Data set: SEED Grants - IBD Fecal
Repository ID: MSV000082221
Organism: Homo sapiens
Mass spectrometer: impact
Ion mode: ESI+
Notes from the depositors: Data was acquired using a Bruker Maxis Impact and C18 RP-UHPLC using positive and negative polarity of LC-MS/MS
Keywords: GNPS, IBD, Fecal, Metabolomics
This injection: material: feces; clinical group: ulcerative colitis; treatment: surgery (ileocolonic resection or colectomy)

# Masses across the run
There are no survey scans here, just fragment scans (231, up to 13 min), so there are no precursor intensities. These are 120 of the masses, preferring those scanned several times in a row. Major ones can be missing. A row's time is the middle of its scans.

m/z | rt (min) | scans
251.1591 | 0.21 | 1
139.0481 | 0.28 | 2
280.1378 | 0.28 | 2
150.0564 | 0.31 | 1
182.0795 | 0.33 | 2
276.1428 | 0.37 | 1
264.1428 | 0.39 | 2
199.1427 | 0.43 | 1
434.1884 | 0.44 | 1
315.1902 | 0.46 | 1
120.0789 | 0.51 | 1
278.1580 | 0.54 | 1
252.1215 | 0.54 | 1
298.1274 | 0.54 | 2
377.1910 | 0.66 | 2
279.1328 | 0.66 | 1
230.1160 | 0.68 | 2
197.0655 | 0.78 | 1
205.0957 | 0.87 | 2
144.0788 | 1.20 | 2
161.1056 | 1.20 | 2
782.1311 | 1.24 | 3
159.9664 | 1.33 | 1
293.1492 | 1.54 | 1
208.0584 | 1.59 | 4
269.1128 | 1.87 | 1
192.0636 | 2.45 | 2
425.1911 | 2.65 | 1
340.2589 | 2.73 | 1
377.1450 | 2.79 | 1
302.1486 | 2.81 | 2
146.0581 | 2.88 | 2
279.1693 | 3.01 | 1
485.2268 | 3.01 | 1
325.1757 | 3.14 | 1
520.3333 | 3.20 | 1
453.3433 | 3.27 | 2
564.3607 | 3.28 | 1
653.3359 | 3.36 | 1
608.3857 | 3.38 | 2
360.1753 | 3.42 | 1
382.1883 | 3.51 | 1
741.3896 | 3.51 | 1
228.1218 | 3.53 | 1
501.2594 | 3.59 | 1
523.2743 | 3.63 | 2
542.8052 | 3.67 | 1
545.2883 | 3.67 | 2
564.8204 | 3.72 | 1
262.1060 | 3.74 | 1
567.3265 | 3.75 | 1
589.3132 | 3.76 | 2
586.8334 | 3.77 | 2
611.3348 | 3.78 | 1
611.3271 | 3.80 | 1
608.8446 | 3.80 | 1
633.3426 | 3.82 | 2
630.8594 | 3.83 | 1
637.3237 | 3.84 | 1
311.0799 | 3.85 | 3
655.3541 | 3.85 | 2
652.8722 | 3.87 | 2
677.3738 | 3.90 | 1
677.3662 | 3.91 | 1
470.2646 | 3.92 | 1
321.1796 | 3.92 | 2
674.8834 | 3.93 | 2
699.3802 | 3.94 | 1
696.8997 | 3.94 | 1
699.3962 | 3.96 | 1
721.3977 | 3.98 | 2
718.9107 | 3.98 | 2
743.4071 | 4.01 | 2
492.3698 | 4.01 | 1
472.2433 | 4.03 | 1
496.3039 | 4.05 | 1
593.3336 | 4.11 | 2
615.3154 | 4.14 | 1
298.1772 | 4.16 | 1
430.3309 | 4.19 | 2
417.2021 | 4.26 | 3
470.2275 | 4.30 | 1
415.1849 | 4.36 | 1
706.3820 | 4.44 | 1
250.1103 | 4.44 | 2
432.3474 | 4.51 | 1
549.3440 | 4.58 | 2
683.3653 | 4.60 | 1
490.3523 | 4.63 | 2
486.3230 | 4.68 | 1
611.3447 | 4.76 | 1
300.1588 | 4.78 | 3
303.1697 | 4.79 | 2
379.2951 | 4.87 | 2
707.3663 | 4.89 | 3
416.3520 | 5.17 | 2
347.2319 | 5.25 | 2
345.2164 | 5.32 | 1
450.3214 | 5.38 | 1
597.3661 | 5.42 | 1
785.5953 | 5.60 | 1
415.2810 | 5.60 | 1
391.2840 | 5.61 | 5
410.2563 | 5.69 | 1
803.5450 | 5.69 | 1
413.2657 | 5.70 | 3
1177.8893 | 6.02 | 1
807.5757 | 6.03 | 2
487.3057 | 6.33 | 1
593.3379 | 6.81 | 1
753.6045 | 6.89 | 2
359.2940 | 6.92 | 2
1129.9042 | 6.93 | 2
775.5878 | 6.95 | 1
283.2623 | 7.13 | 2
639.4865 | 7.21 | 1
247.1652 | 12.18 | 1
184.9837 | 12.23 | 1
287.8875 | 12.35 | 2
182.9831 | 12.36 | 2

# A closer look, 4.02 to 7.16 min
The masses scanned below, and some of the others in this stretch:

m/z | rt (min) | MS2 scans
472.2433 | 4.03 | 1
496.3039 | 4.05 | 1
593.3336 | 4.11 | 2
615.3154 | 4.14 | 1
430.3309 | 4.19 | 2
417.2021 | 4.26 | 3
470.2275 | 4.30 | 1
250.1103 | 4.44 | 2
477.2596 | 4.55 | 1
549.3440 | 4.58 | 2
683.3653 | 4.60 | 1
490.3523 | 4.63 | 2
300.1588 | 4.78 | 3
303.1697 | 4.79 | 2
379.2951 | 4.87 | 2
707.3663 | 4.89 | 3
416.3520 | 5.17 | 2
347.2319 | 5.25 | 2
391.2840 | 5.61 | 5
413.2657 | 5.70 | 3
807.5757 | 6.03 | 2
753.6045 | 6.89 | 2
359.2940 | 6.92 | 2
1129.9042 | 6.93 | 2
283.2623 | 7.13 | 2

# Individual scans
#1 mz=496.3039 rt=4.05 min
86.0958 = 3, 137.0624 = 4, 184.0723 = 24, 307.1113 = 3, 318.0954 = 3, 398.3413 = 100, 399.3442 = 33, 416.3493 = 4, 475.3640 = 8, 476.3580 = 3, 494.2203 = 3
Tentative composition C27H46NO5S+.

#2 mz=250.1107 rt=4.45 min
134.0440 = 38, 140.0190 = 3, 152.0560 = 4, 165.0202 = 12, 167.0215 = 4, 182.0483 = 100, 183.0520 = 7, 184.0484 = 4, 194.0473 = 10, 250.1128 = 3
Ion C11H16N5S+, likely [M+H]+ of C11H15N5S; structure open. Likely class: Imidazopyrimidines.
Fragment ions: 134.0440 = C5H4N5+ | 165.0202 = C6H5N4S+ (loss of C5H11N) | 182.0483 = C6H8N5S+ (loss of C5H8) | 194.0473 = C7H8N5S+ (loss of C4H8)
Candidates for C11H15N5S [M+H]+, with the chance of each: N-(3-methylbut-2-enyl)-2-methylsulfanyl-7H-purin-6-amine, CSc1nc(NCC=C(C)C)c2[nH]cnc2n1 0.34 | not listed 0.66

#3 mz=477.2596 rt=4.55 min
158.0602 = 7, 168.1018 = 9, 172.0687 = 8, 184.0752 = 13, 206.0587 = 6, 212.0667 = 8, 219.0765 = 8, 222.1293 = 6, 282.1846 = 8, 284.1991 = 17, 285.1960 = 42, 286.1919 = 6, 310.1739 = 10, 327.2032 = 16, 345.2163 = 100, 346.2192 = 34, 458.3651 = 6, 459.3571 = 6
Precursor loses C5H8O4 to 345.2163. Small ions: 172.0687 C6H10N3O3+.

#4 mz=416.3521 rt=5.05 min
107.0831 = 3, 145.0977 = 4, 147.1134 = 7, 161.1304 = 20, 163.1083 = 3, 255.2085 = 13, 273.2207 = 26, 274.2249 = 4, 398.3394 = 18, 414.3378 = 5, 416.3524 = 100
C27H45NO2, [M+H]+: Tomatidine or an isomer (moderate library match). CC1CCC2(NC1)OC1CC3C4CCC5CC(O)CCC5(C)C4CCC3(C)C1C2C. (Steroids and steroid derivatives).
Fragment ions: 107.0831 = C8H11+ | 161.1304 = C12H17+ | 255.2085 = C19H27+ | 273.2207 = C19H29O+ | 398.3394 = C27H44NO+ (loss of H2O) | 416.3524 = C27H46NO2+ (precursor)

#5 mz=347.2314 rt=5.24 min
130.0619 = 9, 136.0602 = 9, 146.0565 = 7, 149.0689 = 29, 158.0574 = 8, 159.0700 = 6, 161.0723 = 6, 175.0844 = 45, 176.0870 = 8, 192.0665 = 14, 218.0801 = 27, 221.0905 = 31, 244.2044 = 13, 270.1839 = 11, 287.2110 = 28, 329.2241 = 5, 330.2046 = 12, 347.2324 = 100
Ion C20H31N2O3+, likely [M+H]+ of C20H30N2O3; structure open.
Fragment ions: 149.0689 = C8H9N2O+ | 158.0574 = C10H8NO+ | 175.0844 = C10H11N2O+ | 218.0801 = C12H12NO3+ | 221.0905 = C11H13N2O3+ | 244.2044 = C17H26N+ | 270.1839 = C18H24NO+ (loss of C2H7NO2) | 287.2110 = C18H27N2O+ (loss of C2H4O2) | 330.2046 = C20H28NO3+ (loss of NH3) | 347.2324 = C20H31N2O3+ (precursor)

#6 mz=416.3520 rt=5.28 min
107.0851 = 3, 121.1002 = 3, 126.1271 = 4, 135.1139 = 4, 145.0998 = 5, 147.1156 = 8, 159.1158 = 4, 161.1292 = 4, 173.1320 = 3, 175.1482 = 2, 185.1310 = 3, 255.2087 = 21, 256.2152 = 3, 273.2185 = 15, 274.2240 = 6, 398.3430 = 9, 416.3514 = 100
[M+H]+ of C27H45NO2, probably Tomatidine, CC1CCC2(NC1)OC1CC3C4CCC5CC(O)CCC5(C)C4CCC3(C)C1C2C. Likely class: Steroids and steroid derivatives.
Fragment ions: 107.0851 = C8H11+ | 121.1002 = C9H13+ | 126.1271 = C8H16N+ | 145.0998 = C11H13+ | 147.1156 = C11H15+ | 159.1158 = C12H15+ | 173.1320 = C13H17+ | 185.1310 = C14H17+ | 255.2087 = C19H27+ | 273.2185 = C19H29O+ | 416.3514 = C27H46NO2+ (precursor)
Candidates for C27H45NO2 [M+H]+, with the chance of each: Tomatidine, CC1CCC2(NC1)OC1CC3C4CCC5CC(O)CCC5(C)C4CCC3(C)C1C2C 0.87 | not listed 0.13

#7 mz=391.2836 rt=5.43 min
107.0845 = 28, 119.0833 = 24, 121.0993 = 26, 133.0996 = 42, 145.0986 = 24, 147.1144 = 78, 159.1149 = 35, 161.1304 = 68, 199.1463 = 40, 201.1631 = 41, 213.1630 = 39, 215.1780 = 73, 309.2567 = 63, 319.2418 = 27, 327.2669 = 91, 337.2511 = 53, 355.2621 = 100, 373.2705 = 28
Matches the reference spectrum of 12-Ketolithocholic acid. Formula C24H38O4, ion [M+H]+, structure CC(CCC(=O)O)C1CCC2C3CCC4CC(O)CCC4(C)C3CC(=O)C12C.
Fragment ions: 107.0845 = C8H11+ | 119.0833 = C9H11+ | 121.0993 = C9H13+ | 133.0996 = C10H13+ | 145.0986 = C11H13+ | 147.1144 = C11H15+ | 159.1149 = C12H15+ | 161.1304 = C12H17+ | 199.1463 = C15H19+ | 201.1631 = C15H21+ | 213.1630 = C16H21+ | 215.1780 = C16H23+ | 309.2567 = C23H33+ | 327.2669 = C23H35O+ (loss of CH2O2 + H2O) | 337.2511 = C24H33O+ (loss of 3 H2O) | 355.2621 = C24H35O2+ (loss of 2 H2O) | 373.2705 = C24H37O3+ (loss of H2O)

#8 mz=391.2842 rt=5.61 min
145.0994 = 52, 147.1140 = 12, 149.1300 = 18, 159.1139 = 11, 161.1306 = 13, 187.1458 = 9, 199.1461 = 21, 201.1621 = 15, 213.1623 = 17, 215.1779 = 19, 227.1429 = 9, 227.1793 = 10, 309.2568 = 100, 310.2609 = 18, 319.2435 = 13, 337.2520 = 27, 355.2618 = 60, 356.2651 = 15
12-Ketolithocholic acid, C24H38O4, [M+H]+, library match (level 2). SMILES CC(CCC(=O)O)C1CCC2C3CCC4CC(O)CCC4(C)C3CC(=O)C12C.
Fragment ions: 145.0994 = C11H13+ | 147.1140 = C11H15+ | 149.1300 = C11H17+ | 159.1139 = C12H15+ | 161.1306 = C12H17+ | 187.1458 = C14H19+ | 199.1461 = C15H19+ | 201.1621 = C15H21+ | 213.1623 = C16H21+ | 215.1779 = C16H23+ | 309.2568 = C23H33+ | 337.2520 = C24H33O+ (loss of 3 H2O) | 355.2618 = C24H35O2+ (loss of 2 H2O)

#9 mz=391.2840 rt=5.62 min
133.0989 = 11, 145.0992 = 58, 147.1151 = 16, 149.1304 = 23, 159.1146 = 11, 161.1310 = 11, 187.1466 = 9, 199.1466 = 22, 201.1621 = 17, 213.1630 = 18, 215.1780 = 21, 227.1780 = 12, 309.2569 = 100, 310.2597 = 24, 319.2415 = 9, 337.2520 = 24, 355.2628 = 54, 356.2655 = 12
C24H38O4, seen as [M+H]+. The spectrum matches 12-Ketolithocholic acid, CC(CCC(=O)O)C1CCC2C3CCC4CC(O)CCC4(C)C3CC(=O)C12C (MSI level 2).
Fragment ions: 133.0989 = C10H13+ | 145.0992 = C11H13+ | 147.1151 = C11H15+ | 149.1304 = C11H17+ | 159.1146 = C12H15+ | 161.1310 = C12H17+ | 187.1466 = C14H19+ | 199.1466 = C15H19+ | 201.1621 = C15H21+ | 213.1630 = C16H21+ | 215.1780 = C16H23+ | 227.1780 = C17H23+ | 309.2569 = C23H33+ | 319.2415 = C24H31+ | 337.2520 = C24H33O+ (loss of 3 H2O)

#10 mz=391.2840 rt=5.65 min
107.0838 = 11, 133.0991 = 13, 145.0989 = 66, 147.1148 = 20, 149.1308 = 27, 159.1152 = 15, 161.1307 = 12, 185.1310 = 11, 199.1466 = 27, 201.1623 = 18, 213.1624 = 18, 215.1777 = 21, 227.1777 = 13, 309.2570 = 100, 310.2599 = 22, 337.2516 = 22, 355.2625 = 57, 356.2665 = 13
[M+H]+, C24H38O4, CC(CCC(=O)O)C1CCC2C3CCC4CC(O)CCC4(C)C3CC(=O)C12C, 12-Ketolithocholic acid [level 2] Stereochemistry is not determined.
Fragment ions: 107.0838 = C8H11+ | 133.0991 = C10H13+ | 145.0989 = C11H13+ | 147.1148 = C11H15+ | 149.1308 = C11H17+ | 159.1152 = C12H15+ | 161.1307 = C12H17+ | 185.1310 = C14H17+ | 199.1466 = C15H19+ | 201.1623 = C15H21+ | 213.1624 = C16H21+ | 215.1777 = C16H23+ | 227.1777 = C17H23+ | 309.2570 = C23H33+ | 337.2516 = C24H33O+ (loss of 3 H2O) | 355.2625 = C24H35O2+ (loss of 2 H2O)

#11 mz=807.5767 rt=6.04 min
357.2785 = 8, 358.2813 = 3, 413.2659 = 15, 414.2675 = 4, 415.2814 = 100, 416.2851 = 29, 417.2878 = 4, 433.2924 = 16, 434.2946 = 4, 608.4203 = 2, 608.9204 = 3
Composition C48H80NaO8+; not identified further. Likely class: Steroids and steroid derivatives.
Fragment ions: 413.2659 = C26H37O4+ | 433.2924 = C26H41O5+

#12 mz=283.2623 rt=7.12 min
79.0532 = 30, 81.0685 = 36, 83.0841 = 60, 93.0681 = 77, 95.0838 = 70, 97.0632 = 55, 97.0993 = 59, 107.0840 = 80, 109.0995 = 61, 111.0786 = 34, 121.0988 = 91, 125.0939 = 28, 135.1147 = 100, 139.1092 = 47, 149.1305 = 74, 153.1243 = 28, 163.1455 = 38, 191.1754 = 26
Composition C18H35O2+; not identified further. Likely class: Fatty Acyls.
Fragment ions: 79.0532 = C6H7+ | 81.0685 = C6H9+ | 83.0841 = C6H11+ | 93.0681 = C7H9+ | 95.0838 = C7H11+ | 97.0632 = C6H9O+ | 97.0993 = C7H13+ | 107.0840 = C8H11+ | 109.0995 = C8H13+ | 111.0786 = C7H11O+ | 121.0988 = C9H13+ | 125.0939 = C8H13O+ | 135.1147 = C10H15+ | 139.1092 = C9H15O+ | 149.1305 = C11H17+

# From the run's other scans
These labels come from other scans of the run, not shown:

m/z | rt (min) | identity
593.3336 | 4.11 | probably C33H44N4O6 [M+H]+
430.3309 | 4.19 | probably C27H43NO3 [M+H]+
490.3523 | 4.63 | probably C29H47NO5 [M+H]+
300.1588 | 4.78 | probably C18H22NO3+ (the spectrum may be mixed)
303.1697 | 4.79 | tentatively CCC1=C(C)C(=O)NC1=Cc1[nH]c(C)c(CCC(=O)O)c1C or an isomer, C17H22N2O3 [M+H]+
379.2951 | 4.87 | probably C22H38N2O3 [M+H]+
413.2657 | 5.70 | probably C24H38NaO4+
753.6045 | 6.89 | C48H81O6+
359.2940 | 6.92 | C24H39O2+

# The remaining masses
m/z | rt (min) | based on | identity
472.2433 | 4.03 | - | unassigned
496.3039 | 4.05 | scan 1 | tentatively C27H46NO5S+
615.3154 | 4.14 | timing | probably [M+Na]+ of the molecule that gives 593.3336 (C33H44N4O6)
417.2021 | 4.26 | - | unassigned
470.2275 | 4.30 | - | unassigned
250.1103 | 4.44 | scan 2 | probably C11H15N5S [M+H]+
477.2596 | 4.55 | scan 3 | unassigned
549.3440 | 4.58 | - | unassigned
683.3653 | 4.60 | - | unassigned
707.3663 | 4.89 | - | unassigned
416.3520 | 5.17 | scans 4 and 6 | likely Tomatidine, C27H45NO2 [M+H]+
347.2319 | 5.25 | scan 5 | probably C20H30N2O3 [M+H]+
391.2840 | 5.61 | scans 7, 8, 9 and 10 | putatively 12-Ketolithocholic acid, C24H38O4 [M+H]+
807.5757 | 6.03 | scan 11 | C48H80NaO8+
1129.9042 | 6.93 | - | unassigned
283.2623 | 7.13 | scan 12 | C18H35O2+

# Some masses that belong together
- At 4.11 min, 2 masses probably come from one molecule, C33H44N4O6: 593.3336 [M+H]+ and 615.3154 [M+Na]+.